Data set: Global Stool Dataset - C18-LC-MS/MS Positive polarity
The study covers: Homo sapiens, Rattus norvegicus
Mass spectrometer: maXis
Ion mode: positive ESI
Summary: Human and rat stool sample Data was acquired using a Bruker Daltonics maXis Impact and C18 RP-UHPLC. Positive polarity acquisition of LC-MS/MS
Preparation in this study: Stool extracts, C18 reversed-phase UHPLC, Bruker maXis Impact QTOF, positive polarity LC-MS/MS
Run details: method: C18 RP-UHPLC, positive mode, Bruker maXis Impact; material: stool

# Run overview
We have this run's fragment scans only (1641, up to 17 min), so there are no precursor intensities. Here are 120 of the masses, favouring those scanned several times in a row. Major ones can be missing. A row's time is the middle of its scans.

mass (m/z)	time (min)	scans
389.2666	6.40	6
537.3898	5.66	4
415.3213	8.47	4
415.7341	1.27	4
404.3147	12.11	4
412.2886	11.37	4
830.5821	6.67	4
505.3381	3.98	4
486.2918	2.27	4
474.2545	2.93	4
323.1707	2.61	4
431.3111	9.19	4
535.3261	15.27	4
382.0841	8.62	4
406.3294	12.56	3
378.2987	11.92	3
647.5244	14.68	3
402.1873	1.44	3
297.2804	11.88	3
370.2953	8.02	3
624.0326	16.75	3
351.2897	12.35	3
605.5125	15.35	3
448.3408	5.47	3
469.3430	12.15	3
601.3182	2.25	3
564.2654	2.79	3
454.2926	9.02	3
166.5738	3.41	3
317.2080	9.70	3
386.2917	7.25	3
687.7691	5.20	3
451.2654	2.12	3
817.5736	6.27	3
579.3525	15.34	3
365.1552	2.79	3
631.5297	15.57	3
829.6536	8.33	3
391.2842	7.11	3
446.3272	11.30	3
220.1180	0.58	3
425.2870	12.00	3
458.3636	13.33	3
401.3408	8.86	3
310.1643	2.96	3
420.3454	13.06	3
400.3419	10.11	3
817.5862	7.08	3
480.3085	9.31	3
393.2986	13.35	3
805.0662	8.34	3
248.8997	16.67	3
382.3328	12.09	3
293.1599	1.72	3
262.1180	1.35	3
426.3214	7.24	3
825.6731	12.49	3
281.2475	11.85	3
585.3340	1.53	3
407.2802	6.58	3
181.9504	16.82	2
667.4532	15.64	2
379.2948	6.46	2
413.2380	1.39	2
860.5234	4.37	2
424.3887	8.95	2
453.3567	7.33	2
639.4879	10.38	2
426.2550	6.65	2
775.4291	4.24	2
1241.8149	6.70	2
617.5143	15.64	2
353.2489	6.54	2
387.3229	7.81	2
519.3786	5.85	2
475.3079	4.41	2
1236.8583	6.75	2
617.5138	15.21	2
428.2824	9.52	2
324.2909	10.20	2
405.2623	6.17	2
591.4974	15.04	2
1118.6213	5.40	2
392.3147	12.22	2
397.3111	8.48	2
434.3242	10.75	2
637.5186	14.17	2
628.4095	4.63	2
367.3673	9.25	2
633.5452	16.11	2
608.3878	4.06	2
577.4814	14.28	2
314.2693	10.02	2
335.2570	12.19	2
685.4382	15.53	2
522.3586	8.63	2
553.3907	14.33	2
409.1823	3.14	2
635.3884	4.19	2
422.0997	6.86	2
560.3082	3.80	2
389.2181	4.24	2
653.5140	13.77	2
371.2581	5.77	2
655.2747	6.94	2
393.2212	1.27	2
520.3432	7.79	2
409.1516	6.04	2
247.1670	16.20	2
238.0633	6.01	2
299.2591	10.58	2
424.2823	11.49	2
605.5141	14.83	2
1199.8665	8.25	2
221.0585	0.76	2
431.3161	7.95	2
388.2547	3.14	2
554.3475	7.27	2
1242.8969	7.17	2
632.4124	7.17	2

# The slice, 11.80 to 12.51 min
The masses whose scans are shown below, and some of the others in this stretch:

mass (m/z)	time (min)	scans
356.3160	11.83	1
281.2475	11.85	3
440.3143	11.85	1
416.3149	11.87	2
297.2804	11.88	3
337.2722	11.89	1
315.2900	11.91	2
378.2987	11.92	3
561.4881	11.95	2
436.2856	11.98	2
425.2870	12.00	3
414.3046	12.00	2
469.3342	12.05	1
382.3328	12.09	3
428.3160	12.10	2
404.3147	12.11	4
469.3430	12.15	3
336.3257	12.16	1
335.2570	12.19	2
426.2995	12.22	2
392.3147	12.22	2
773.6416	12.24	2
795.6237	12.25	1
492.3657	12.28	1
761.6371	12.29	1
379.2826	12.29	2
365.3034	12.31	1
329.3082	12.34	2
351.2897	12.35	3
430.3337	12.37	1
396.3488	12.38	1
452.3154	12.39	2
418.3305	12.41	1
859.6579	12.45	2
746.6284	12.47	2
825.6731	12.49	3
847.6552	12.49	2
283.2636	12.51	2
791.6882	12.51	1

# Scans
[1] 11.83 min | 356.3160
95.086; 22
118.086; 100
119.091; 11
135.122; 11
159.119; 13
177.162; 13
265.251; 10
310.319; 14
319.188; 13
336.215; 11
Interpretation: [M+H]+ of C21H41NO3; a weak lead is N-Palmitoyl valine, CCCCCCCCCCCCCCCC(=O)NC(C(=O)O)C(C)C or something close to it. Estimated probability 0.66. Likely class: Carboxylic acids and derivatives.
Peak assignments: 265.251 C18H33O+ loss of C3H9NO2 | 177.162 C13H21+ | 118.086 C5H12NO2+ | 95.086 C7H11+
Candidates for C21H41NO3 [M+H]+, with the chance of each: N-Palmitoyl valine, CCCCCCCCCCCCCCCC(=O)NC(C(=O)O)C(C)C (0.15) | none of these (0.85)

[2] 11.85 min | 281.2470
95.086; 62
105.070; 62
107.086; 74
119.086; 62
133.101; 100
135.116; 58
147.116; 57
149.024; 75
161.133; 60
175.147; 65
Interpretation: Ion formula C18H33O2+; adduct and structure open. This scan alone may not settle the call. Estimated probability 0.97.
Peak assignments: 147.116 C11H15+ | 135.116 C10H15+ | 133.101 C10H13+ | 119.086 C9H11+ | 107.086 C8H11+ | 105.070 C8H9+ | 95.086 C7H11+

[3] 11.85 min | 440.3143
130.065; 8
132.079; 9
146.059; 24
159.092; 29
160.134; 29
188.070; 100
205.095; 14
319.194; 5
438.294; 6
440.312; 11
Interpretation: Tentative formulas, best first: C21H47NO6P+ 0.30.

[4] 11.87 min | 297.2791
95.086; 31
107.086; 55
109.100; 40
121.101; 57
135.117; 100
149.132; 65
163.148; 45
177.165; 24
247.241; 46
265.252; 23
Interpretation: Tentatively the lipid FA 18:1 methyl ester (C19H36O2, [M+H]+). Estimated probability 0.57.
Peak assignments: 265.252 C18H33O+ loss of CH4O | 247.241 C18H31+ | 163.148 C12H19+ | 149.132 C11H17+ | 135.117 C10H15+ | 121.101 C9H13+ | 109.100 C8H13+ | 107.086 C8H11+ | 95.086 C7H11+

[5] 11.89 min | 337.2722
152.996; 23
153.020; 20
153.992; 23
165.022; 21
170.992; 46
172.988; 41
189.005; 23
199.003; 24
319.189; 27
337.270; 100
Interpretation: Ion formula C19H38NaO3+; adduct and structure open. Another ion of the same compound would help confirm this. Much of the strong signal is not assigned to this ion.

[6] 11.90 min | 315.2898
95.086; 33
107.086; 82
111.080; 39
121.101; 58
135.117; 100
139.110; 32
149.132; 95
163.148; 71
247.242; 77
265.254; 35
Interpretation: Ion C19H39O3+, likely [M+H]+ of C19H38O3; structure open. Estimated probability 0.98. Likely class: Fatty Acyls.
Peak assignments: 265.254 C18H33O+ | 247.242 C18H31+ | 163.148 C12H19+ | 149.132 C11H17+ | 139.110 C9H15O+ | 135.117 C10H15+ | 121.101 C9H13+ | 111.080 C7H11O+ | 107.086 C8H11+ | 95.086 C7H11+

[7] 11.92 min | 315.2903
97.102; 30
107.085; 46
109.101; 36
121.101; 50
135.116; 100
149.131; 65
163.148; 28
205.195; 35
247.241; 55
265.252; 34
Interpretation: Ion C19H39O3+, likely [M+H]+ of C19H38O3; structure open. Estimated probability 0.98. Likely class: Fatty Acyls.
Peak assignments: 265.252 C18H33O+ | 247.241 C18H31+ | 163.148 C12H19+ | 149.131 C11H17+ | 135.116 C10H15+ | 121.101 C9H13+ | 109.101 C8H13+ | 107.085 C8H11+ | 97.102 C7H13+

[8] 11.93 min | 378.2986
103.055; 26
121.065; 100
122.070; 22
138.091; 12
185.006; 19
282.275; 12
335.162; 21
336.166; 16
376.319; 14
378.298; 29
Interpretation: Ion formula probably C23H40NO3+. Estimated probability 0.54.
Peak assignments: 378.298 C23H40NO3+ precursor | 138.091 C8H12NO+ | 121.065 C8H9O+ | 103.055 C8H7+

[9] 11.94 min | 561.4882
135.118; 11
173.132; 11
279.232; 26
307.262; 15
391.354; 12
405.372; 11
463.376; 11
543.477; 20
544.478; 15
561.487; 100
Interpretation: Ion formula C36H65O4+; adduct and structure open. Estimated probability 0.93.
Peak assignments: 561.487 C36H65O4+ precursor | 543.477 C36H63O3+ loss of H2O | 463.376 C29H51O4+ loss of C7H14 | 405.372 C27H49O2+ | 391.354 C26H47O2+ | 307.262 C20H35O2+ | 279.232 C18H31O2+ | 173.132 C13H17+ | 135.118 C10H15+

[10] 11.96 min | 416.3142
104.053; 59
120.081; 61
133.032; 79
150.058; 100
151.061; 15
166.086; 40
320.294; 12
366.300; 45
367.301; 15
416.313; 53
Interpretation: Small ions: 120.081 C8H10N+. Possible markers: 120.081 (phenylalanine immonium).

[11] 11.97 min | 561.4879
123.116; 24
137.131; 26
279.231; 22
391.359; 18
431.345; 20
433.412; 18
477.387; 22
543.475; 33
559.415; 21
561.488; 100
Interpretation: Ion formula probably C36H65O4+.

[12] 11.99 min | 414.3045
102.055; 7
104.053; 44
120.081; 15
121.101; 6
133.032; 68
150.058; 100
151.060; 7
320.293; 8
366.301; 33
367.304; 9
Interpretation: FA 18:1 amide of methionine, C23H43NO3S, [M+H]+ (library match). Belongs to N-acyl amide.
Peak assignments: 366.301 C22H40NO3+ loss of CH4S | 320.293 C21H38NO+ loss of C2H6O2S | 150.058 C5H12NO2S+ | 133.032 C5H9O2S+ | 121.101 C9H13+ | 120.081 C8H10N+ | 104.053 C4H10NS+ | 102.055 C4H8NO2+

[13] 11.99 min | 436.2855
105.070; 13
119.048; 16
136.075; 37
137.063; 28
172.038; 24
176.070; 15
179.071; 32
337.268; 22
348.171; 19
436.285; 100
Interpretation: Appears at about the same time as scan 12, and together they fit one molecule, C23H43NO3S, as [M+H]+ there and [M+Na]+ here. Likely the lipid FA 18:1 amide of methionine (C23H43NO3S, [M+Na]+). Another ion of the same compound would help confirm this. Estimated probability 0.90.
Peak assignments: 436.285 C23H43NNaO3S+ precursor | 337.268 C19H38NaO3+ loss of C4H5NS | 179.071 C10H11O3+ | 137.063 C5H13O2S+ | 136.075 C8H10NO+ | 119.048 C8H7O+ | 105.070 C8H9+

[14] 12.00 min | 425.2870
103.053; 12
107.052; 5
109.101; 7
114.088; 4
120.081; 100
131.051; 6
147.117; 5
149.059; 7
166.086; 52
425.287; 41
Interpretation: Small ions: 120.081 C8H10N+, 109.101 C8H13+. Possible markers: 120.081 (phenylalanine immonium).

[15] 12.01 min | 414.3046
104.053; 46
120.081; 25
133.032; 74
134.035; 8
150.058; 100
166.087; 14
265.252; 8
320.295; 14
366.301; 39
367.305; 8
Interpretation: FA 18:1 amide of methionine, C23H43NO3S, [M+H]+ (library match). Compound class: N-acyl amide.
Peak assignments: 366.301 C22H40NO3+ loss of CH4S | 320.295 C21H38NO+ loss of C2H6O2S | 265.252 C18H33O+ | 150.058 C5H12NO2S+ | 133.032 C5H9O2S+ | 120.081 C8H10N+ | 104.053 C4H10NS+

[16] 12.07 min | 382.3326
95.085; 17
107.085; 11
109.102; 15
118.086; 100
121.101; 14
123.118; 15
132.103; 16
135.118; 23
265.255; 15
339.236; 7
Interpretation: Tentatively the lipid FA 18:1 amide of norvaline (C23H43NO3, [M+H]+). Estimated probability 0.54.
Peak assignments: 265.255 C18H33O+ | 135.118 C10H15+ | 132.103 C6H14NO2+ | 123.118 C9H15+ | 121.101 C9H13+ | 118.086 C5H12NO2+ | 109.102 C8H13+ | 107.085 C8H11+ | 95.085 C7H11+

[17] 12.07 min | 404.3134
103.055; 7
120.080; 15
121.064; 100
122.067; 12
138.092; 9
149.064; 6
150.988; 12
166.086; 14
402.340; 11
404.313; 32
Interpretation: Comes out with scan 16, and the two masses fit one molecule, C23H43NO3, as [M+H]+ there and [M+Na]+ here. Tentatively the lipid FA 18:1 amide of norvaline (C23H43NO3, [M+Na]+). Another ion of the same compound would help confirm this. Estimated probability 0.53.
Peak assignments: 404.313 C23H43NNaO3+ precursor | 166.086 C9H12NO2+ | 138.092 C8H12NO+ | 121.064 C8H9O+ | 120.080 C8H10N+ | 103.055 C8H7+

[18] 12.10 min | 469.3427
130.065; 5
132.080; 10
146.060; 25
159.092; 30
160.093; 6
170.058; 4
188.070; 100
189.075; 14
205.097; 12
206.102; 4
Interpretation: Ion C29H45N2O3+, likely [M+H]+ of C29H44N2O3; structure open. Estimated probability 0.97. Likely class: Carboxylic acids and derivatives.
Peak assignments: 205.097 C11H13N2O2+ | 188.070 C11H10NO2+ | 159.092 C10H11N2+ | 146.060 C9H8NO+ | 132.080 C9H10N+ | 130.065 C9H8N+

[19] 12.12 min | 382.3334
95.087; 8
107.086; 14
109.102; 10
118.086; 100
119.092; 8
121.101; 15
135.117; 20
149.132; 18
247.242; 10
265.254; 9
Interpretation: Tentatively the lipid FA 18:1 amide of norvaline (C23H43NO3, [M+H]+). Estimated probability 0.56.
Peak assignments: 265.254 C18H33O+ | 247.242 C18H31+ | 149.132 C11H17+ | 135.117 C10H15+ | 121.101 C9H13+ | 118.086 C5H12NO2+ | 109.102 C8H13+ | 107.086 C8H11+ | 95.087 C7H11+

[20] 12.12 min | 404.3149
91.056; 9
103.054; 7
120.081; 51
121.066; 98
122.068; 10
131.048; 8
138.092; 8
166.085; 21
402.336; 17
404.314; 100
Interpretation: Elutes with scan 16, and together they fit one molecule, C23H43NO3, as [M+H]+ there and [M+Na]+ here. Tentatively the lipid FA 18:1 amide of norvaline (C23H43NO3, [M+Na]+). Another ion of the same compound would help confirm this. Estimated probability 0.53.
Peak assignments: 404.314 C23H43NNaO3+ precursor | 138.092 C8H12NO+ | 121.066 C8H9O+ | 120.081 C8H10N+ | 103.054 C8H7+

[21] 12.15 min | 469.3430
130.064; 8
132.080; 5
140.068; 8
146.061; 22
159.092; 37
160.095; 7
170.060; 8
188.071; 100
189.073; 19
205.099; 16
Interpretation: Ion C29H45N2O3+, likely [M+H]+ of C29H44N2O3; structure open. Estimated probability 0.96. Likely class: Carboxylic acids and derivatives.
Peak assignments: 205.099 C16H13+ | 188.071 C11H10NO2+ | 170.060 C11H8NO+ | 159.092 C10H11N2+ | 146.061 C9H8NO+ | 132.080 C9H10N+ | 130.064 C9H8N+

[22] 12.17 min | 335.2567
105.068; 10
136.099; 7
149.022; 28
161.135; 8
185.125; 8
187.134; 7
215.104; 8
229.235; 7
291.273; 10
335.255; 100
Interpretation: Ion formula probably C19H36NaO3+. Another ion of the same compound would help confirm this.

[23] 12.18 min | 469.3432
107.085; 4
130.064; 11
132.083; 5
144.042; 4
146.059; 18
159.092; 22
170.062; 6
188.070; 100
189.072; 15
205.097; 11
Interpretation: Ion C29H45N2O3+, likely [M+H]+ of C29H44N2O3; structure open. Estimated probability 0.95. Likely class: Carboxylic acids and derivatives.
Peak assignments: 205.097 C11H13N2O2+ | 188.070 C11H10NO2+ | 159.092 C10H11N2+ | 146.059 C9H8NO+ | 130.064 C9H8N+ | 107.085 C8H11+

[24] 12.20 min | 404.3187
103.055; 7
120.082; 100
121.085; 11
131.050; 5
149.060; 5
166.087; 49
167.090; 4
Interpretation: Appears at about the same time as scan 16, and the two masses fit one molecule, C23H43NO3, as [M+H]+ there and [M+Na]+ here. From this scan alone: C25H41NO3, seen as [M+H]+. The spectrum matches Phe-C16:0, CCCCCCCCCCCCCCCC(=O)NC(Cc1ccccc1)C(=O)O (MSI level 2). Could also be FA 16:0 amide of phenylalanine.
Peak assignments: 166.087 C9H12NO2+ | 149.060 C9H9O2+ | 131.050 C9H7O+ | 120.082 C8H10N+ | 103.055 C8H7+

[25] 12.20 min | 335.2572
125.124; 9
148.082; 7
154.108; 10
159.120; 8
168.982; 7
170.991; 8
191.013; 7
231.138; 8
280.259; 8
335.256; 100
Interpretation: Ion formula C19H36NaO3+; adduct and structure open. Another ion of the same compound would help confirm this.

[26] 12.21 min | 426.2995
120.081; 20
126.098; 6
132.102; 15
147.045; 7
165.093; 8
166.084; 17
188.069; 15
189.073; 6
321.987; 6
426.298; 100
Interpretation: Ion formula C25H41NNaO3+; adduct and structure open. Another ion of the same compound would help confirm this.

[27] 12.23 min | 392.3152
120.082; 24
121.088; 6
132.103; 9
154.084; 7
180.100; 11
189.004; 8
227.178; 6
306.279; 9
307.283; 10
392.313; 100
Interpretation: Ion formula probably C22H43NNaO3+. Another ion of the same compound would help confirm this. Estimated probability 0.77.
Peak assignments: 392.313 C22H43NNaO3+ precursor | 154.084 C6H13NNaO2+ | 132.103 C6H14NO2+ | 120.082 C8H10N+

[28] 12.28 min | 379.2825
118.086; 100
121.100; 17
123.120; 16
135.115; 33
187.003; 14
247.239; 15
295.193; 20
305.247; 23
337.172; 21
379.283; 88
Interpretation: Mass differences fit C5H8O4 to 247.239. Small ions: 118.086 C5H12NO2+.

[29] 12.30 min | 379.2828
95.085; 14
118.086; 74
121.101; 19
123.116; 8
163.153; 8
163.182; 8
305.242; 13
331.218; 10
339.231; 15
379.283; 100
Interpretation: Small ions: 121.101 C9H13+, 118.086 C5H12NO2+.

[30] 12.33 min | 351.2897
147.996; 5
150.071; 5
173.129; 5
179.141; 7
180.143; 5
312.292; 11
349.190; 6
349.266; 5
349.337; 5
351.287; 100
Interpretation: Ion formula C20H40NaO3+; adduct and structure open. Another ion of the same compound would help confirm this.

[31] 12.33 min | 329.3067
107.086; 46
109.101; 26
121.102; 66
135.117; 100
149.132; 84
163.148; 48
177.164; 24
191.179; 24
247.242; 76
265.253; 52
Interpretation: Ion C20H41O3+, likely [M+H]+ of C20H40O3; structure open. Estimated probability 0.97. Likely class: Fatty Acyls.
Peak assignments: 265.253 C18H33O+ | 247.242 C18H31+ | 177.164 C13H21+ | 163.148 C12H19+ | 149.132 C11H17+ | 135.117 C10H15+ | 121.102 C9H13+ | 109.101 C8H13+ | 107.086 C8H11+
Candidates for C20H40O3 [M+H]+, with the chance of each: ethyl 18-hydroxyoctadecanoate, CCOC(=O)CCCCCCCCCCCCCCCCCO (0.08) | ethyl 12-hydroxyoctadecanoate, CCCCCCC(O)CCCCCCCCCCC(=O)OCC (0.06) | ethyl 10-hydroxyoctadecanoate, CCCCCCCCC(O)CCCCCCCCC(=O)OCC (0.04) | none of these (0.82)

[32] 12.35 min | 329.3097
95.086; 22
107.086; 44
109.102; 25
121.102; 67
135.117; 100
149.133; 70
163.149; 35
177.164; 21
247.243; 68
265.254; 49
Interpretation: Small ions: 121.102 C9H13+, 109.102 C8H13+, 107.086 C8H11+, 95.086 C7H11+.

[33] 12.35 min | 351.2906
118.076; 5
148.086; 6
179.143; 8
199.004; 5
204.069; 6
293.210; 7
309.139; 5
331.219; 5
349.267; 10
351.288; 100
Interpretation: Appears at about the same time as scan 31, and the two masses fit one molecule, C20H40O3, as [M+H]+ there and [M+Na]+ here. So this ion is probably C20H40NaO3+.

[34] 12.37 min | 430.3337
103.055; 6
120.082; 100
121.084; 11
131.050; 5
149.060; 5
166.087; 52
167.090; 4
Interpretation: Ion formula C27H44NO3+; adduct and structure open. Estimated probability 1.00. Likely class: Carboxylic acids and derivatives.
Peak assignments: 166.087 C9H12NO2+ | 149.060 C9H9O2+ | 131.050 C9H7O+ | 120.082 C8H10N+ | 103.055 C8H7+

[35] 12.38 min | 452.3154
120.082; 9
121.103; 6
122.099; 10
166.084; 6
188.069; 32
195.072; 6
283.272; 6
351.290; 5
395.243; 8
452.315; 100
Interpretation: Ion formula probably C27H43NNaO3+. Another ion of the same compound would help confirm this.

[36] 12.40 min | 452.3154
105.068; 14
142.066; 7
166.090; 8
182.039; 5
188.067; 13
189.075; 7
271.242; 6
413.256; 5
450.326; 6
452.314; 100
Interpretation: Ion formula probably C27H43NNaO3+. Another ion of the same compound would help confirm this.

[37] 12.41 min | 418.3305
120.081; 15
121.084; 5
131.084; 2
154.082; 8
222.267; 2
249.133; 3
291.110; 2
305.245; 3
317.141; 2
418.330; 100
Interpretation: Ion formula probably C24H45NNaO3+. Another ion of the same compound would help confirm this.

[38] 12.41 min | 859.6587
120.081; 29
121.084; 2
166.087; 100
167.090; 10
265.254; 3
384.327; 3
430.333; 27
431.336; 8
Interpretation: Ion formula C54H87N2O6+; adduct and structure open. Estimated probability 0.98. Likely class: Carboxylic acids and derivatives.
Peak assignments: 430.333 C27H44NO3+ | 166.087 C9H12NO2+ | 120.081 C8H10N+

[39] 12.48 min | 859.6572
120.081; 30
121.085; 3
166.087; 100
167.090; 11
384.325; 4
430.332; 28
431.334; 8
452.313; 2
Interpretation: Ion formula C54H87N2O6+; adduct and structure open. Estimated probability 0.98. Likely class: Carboxylic acids and derivatives.
Peak assignments: 430.332 C27H44NO3+ | 166.087 C9H12NO2+ | 120.081 C8H10N+

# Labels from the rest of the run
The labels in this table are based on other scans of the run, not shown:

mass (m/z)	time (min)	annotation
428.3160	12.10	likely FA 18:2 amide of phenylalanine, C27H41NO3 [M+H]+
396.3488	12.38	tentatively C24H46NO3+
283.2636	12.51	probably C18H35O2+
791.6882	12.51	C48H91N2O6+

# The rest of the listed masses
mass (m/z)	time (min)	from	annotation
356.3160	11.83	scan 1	tentatively N-Palmitoyl valine or an isomer, C21H41NO3 [M+H]+
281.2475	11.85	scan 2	probably C18H33O2+
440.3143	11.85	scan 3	unknown
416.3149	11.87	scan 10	unknown
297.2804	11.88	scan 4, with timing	tentatively FA 18:1 methyl ester, C19H36O2 [M+H]+, though it may just be [M+H-H2O]+ of the molecule that gives 315.2900 (C19H38O3)
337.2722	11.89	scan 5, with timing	probably [M+Na]+ of the molecule that gives 315.2900 (C19H38O3)
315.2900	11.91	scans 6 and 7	probably C19H38O3 [M+H]+
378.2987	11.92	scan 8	tentatively C23H40NO3+
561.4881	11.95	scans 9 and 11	C36H65O4+
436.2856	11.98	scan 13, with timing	probably [M+Na]+ of the molecule that gives 414.3046 (putatively FA 18:1 amide of methionine)
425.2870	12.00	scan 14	unknown
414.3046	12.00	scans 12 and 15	putatively FA 18:1 amide of methionine, C23H43NO3S [M+H]+
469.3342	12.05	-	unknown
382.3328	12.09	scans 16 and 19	tentatively FA 18:1 amide of norvaline, C23H43NO3 [M+H]+
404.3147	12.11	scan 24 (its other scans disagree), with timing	putatively Phe-C16:0 or an isomer, C25H41NO3 [M+H]+, though it may just be [M+Na]+ of the molecule that gives 382.3328 (tentatively FA 18:1 amide of norvaline)
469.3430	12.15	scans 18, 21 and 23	probably C29H44N2O3 [M+H]+
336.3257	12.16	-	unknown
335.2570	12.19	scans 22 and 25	tentatively C19H36NaO3+
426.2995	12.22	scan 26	probably C25H41NNaO3+
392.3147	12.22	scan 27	tentatively C22H43NNaO3+
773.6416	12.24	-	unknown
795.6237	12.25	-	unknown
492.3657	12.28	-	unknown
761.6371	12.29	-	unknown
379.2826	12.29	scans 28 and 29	unknown
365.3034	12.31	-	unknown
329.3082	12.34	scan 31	probably C20H40O3 [M+H]+
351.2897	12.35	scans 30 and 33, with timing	probably [M+Na]+ of the molecule that gives 329.3082 (C20H40O3)
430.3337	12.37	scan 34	C27H44NO3+
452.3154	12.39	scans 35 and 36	tentatively C27H43NNaO3+
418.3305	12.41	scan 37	tentatively C24H45NNaO3+
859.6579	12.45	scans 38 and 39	C54H87N2O6+
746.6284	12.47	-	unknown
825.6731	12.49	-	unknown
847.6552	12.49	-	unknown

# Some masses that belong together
- At 11.91 min, 2 masses probably come from one molecule, C19H38O3: 315.2900 [M+H]+ and 337.2722 [M+Na]+.
- At 12.00 min, 2 masses probably come from one molecule, putatively FA 18:1 amide of methionine (C23H43NO3S): 414.3046 [M+H]+ and 436.2856 [M+Na]+.
- At 12.34 min, 2 masses probably come from one molecule, C20H40O3: 329.3082 [M+H]+ and 351.2897 [M+Na]+.